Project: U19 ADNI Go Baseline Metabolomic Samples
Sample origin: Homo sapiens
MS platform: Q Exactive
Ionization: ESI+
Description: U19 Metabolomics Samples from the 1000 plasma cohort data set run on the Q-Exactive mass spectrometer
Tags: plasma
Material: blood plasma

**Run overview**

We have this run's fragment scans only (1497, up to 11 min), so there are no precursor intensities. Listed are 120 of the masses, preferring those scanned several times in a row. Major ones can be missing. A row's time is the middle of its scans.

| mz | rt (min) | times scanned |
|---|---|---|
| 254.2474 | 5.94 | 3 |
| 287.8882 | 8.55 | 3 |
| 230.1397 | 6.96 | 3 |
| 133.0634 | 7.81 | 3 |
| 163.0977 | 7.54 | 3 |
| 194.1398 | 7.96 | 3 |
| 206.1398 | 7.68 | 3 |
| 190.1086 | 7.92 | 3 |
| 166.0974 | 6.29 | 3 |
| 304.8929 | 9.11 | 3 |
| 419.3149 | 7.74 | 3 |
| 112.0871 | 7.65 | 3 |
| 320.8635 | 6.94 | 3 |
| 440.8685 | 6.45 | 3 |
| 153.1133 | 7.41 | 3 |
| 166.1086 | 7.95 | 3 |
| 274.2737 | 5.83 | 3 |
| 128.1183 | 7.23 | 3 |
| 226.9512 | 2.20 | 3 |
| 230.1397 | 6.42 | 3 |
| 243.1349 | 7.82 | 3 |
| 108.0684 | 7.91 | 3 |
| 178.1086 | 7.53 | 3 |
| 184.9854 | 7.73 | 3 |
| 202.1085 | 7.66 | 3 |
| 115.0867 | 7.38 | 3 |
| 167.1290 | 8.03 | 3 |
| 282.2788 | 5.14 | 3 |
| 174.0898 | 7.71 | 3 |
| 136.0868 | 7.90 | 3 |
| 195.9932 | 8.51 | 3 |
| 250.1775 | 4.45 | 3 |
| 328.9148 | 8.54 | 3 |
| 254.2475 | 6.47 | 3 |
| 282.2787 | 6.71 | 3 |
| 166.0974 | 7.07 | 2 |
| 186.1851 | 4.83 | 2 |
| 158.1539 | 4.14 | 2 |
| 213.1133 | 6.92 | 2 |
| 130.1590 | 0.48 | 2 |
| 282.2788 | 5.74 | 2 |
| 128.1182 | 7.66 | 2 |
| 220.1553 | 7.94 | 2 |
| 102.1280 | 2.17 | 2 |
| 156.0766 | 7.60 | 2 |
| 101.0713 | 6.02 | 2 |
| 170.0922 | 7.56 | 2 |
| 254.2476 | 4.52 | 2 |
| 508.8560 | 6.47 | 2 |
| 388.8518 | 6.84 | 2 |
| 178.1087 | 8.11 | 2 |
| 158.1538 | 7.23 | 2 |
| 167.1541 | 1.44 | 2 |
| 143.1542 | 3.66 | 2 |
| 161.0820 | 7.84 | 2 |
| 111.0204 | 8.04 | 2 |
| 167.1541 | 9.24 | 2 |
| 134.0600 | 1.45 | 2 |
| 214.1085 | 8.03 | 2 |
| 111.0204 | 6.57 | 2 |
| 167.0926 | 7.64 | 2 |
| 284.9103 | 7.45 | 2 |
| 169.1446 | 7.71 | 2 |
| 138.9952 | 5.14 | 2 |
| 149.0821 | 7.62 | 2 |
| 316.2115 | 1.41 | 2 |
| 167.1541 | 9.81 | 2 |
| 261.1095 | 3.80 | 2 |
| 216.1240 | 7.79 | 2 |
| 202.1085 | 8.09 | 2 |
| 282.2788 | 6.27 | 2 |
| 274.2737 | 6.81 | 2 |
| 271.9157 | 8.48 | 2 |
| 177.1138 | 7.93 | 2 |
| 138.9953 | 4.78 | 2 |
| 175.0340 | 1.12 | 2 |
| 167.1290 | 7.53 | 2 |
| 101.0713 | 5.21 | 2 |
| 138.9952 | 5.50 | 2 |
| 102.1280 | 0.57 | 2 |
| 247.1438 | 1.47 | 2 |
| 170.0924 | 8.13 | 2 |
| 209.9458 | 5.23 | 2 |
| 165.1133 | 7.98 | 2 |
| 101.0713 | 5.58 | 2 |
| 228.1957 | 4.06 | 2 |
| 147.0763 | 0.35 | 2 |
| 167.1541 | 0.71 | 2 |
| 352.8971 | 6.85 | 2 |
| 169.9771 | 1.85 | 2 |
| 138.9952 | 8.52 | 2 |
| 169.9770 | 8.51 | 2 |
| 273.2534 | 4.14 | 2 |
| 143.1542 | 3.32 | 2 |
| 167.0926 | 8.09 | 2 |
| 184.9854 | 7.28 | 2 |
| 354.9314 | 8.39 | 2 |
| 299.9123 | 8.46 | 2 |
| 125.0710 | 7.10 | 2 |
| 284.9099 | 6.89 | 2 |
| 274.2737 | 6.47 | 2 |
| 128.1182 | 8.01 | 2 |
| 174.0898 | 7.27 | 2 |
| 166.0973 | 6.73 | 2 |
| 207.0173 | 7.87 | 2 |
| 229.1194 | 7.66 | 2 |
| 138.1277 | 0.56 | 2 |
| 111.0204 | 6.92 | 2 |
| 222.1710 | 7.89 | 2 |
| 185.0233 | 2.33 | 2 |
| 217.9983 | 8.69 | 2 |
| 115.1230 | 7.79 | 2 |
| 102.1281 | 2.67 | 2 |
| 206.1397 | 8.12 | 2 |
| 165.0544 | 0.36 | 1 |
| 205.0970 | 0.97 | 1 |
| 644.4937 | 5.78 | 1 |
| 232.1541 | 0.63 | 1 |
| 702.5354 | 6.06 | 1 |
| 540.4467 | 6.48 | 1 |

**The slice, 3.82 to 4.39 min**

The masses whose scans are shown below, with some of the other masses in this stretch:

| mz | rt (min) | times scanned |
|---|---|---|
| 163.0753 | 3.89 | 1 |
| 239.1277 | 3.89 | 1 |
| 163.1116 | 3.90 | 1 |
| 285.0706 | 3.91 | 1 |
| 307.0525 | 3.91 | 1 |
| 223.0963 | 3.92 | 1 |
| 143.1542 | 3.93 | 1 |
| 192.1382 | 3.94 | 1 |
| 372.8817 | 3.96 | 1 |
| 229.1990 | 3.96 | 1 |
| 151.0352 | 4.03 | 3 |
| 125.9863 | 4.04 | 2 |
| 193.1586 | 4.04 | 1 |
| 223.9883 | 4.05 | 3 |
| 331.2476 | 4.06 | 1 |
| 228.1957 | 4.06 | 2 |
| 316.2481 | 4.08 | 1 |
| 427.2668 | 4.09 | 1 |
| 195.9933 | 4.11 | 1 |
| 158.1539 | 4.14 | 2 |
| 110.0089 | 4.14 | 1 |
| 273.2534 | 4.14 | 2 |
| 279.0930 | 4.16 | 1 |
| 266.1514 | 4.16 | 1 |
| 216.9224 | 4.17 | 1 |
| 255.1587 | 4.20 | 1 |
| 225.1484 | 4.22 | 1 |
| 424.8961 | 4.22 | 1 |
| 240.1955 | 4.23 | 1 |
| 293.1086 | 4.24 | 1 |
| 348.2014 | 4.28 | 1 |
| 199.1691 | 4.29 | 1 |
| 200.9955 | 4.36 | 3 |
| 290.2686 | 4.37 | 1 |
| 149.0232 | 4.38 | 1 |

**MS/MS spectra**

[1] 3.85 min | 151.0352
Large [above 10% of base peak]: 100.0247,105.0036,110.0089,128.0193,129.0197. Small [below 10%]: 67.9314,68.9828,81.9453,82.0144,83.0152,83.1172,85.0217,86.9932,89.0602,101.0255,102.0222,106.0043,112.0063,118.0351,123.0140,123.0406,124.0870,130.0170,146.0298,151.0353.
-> Reads as magnesium adduct ion (MgC5H7N2O2+). Estimated probability 0.79.

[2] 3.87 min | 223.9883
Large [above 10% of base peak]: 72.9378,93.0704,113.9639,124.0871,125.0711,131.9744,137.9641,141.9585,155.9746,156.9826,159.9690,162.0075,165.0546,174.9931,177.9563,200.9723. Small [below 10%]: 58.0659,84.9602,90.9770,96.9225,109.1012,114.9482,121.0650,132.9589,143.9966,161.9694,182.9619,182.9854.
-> Reads as inorganic or metal-containing ion. Estimated probability 0.80.

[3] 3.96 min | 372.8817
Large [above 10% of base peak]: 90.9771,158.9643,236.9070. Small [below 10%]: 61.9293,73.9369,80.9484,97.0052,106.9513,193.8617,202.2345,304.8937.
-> Reads as inorganic or metal-containing ion. Estimated probability 0.80.

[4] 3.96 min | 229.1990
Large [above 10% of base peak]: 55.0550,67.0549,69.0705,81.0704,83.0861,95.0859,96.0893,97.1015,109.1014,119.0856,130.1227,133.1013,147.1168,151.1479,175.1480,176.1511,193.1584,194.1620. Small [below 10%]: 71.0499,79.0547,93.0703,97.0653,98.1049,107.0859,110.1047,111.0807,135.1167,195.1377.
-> Tentatively 13-aminotridec-8-enoic acid, NCCCCC=CCCCCCCC(=O)O or a related isomer (C13H25NO2, [M+H]+). Estimated probability 0.62. Likely class: Fatty Acyls. What was isolated is the M+1 isotope of that ion.

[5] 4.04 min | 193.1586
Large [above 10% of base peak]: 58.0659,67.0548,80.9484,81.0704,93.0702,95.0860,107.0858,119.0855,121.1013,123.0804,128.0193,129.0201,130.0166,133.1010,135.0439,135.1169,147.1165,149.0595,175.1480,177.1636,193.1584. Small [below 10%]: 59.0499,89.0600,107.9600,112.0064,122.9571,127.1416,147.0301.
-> Ion formula C13H21O+; adduct and structure open. Possibly formed in the source.

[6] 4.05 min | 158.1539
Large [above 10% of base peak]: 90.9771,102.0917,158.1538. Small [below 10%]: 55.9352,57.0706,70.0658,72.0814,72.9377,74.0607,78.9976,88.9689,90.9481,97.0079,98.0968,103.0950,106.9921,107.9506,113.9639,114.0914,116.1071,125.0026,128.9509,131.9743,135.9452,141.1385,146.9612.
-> Likely formula C9H19NO ([M+H]+, ion C9H20NO+). Estimated probability 0.89.
Peak assignments: 57.0706: C4H9+ (C5H11NO lost) | 72.0814: C4H10N+ (C5H10O lost) | 98.0968: C6H12N+ (C3H8O lost) | 102.0917: C5H12NO+ (C4H8 lost) | 158.1538: C9H20NO+ (precursor)
Candidates for C9H19NO [M+H]+, with the chance of each: N-(2-methylpropyl)pentanamide, CCCCC(=O)NCC(C)C, p=0.11 | 3-methyl-N-(2-methylpropyl)butanamide, CC(C)CNC(=O)CC(C)C, p=0.08 | N,N-dibutylformamide, CCCCN(C=O)CCCC, p=0.04 | not listed, p=0.77

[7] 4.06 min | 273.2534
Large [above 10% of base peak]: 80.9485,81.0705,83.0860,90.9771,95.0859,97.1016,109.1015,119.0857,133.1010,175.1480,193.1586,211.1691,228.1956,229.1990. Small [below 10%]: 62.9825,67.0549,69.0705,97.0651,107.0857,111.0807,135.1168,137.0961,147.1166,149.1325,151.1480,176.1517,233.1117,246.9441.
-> Precursor loses C2H7N to 228.1956. By mass alone: 151.1480 C11H19+, 97.1016 C7H13+, 83.0860 C6H11+. Candidate ion formulas, none certain: C15H33N2O2+, score 0.20.

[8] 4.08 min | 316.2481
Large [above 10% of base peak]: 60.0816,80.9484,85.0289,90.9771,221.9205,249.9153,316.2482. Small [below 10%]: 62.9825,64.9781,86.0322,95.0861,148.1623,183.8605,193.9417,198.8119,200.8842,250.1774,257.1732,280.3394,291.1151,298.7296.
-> Ion formula C17H34NO4+; adduct and structure open. Estimated probability 0.98. Likely class: Fatty Acyls. This scan alone may not settle the call.
Peak assignments: 60.0816: C3H10N+ | 85.0289: C4H5O2+ | 95.0861: C7H11+ | 316.2482: C17H34NO4+ (precursor)

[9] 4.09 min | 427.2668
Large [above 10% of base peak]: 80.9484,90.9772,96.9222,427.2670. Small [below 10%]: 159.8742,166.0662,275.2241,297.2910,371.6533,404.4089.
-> Ion formula C21H40NaO7+; adduct and structure open. This ion alone may not settle the call.

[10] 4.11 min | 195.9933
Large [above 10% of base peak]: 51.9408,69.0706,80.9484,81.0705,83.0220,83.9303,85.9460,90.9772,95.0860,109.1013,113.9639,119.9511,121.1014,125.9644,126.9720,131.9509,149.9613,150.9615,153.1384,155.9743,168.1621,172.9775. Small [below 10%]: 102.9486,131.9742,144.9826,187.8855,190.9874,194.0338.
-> Reads as inorganic or metal-containing ion. Estimated probability 0.80.

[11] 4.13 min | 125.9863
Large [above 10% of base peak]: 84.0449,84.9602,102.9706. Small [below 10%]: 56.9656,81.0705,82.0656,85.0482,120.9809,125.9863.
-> Reads as calcium adduct ion (CaC3H4NO2+). Estimated probability 0.65.

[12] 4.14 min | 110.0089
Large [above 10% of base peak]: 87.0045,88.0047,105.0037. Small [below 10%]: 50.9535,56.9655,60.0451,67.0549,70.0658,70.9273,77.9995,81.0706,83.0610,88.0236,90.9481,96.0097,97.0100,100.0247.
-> Reads as magnesium adduct ion (MgC3H4NO2+). Estimated probability 0.94.

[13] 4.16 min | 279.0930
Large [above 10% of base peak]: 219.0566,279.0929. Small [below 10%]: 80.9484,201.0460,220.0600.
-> Best ion formula, uncertain: C18H16OP+.

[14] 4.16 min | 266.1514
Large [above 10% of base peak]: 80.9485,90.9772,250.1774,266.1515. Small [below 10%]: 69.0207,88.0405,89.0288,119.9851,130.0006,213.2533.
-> Ion formula C13H25KNO2+; adduct and structure open. This ion alone may not settle the call. Some main peaks are unassigned, so the spectrum may be mixed.

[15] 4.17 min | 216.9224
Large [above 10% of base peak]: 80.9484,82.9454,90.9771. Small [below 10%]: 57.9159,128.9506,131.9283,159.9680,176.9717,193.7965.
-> Reads as salt cluster ion (C2O2ClF3Na3+). Estimated probability 0.97.

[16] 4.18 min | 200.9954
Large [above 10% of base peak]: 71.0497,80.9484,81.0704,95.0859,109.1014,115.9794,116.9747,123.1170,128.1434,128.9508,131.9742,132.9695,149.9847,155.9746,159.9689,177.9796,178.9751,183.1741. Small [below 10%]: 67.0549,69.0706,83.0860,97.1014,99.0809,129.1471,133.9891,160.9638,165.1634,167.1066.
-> Reads as inorganic or metal-containing ion. Estimated probability 0.80.

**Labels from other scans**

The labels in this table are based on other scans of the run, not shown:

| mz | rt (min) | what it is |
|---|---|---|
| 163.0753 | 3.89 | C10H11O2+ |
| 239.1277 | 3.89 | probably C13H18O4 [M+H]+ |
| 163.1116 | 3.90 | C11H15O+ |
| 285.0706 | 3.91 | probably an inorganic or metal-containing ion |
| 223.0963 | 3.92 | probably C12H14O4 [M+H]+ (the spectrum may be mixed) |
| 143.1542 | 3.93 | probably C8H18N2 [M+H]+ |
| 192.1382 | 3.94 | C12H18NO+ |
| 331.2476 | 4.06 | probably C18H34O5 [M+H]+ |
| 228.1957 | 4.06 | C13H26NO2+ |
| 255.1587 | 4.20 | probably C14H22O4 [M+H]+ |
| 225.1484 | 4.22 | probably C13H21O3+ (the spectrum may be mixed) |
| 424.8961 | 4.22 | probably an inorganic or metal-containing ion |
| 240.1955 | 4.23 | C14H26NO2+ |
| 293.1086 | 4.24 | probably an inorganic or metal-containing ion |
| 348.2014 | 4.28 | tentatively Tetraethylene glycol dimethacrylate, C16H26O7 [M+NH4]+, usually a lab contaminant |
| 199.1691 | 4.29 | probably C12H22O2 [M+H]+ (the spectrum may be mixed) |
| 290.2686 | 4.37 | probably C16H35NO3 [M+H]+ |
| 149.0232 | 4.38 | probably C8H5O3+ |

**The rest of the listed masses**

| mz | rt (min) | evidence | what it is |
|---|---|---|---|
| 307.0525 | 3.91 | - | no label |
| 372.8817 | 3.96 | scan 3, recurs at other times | probably an inorganic or metal-containing ion (perhaps background, or a peak's tail) |
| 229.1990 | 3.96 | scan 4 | perhaps an isotope peak of C13H26NO2+ |
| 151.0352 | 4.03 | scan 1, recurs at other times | probably a magnesium adduct ion (perhaps background, or a peak's tail) |
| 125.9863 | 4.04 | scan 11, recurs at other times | probably a calcium adduct ion (perhaps background, or a peak's tail) |
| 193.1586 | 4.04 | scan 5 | probably C13H21O+ |
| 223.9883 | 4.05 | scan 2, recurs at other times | probably an inorganic or metal-containing ion (perhaps background, or a peak's tail) |
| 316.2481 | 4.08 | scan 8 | probably C17H34NO4+ |
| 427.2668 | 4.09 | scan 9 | probably C21H40NaO7+ |
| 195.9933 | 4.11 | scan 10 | probably an inorganic or metal-containing ion |
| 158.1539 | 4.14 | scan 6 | probably C9H19NO [M+H]+ |
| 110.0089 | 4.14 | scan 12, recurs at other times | probably a magnesium adduct ion (perhaps background, or a peak's tail) |
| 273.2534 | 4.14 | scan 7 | no label |
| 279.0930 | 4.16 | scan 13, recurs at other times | tentatively C18H16OP+ (perhaps background, or a peak's tail) |
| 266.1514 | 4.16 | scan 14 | probably C13H25KNO2+ (the spectrum may be mixed) |
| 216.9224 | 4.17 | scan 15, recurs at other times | probably a salt cluster ion (perhaps background, or a peak's tail) |
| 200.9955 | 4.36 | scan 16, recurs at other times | probably an inorganic or metal-containing ion (perhaps background, or a peak's tail) |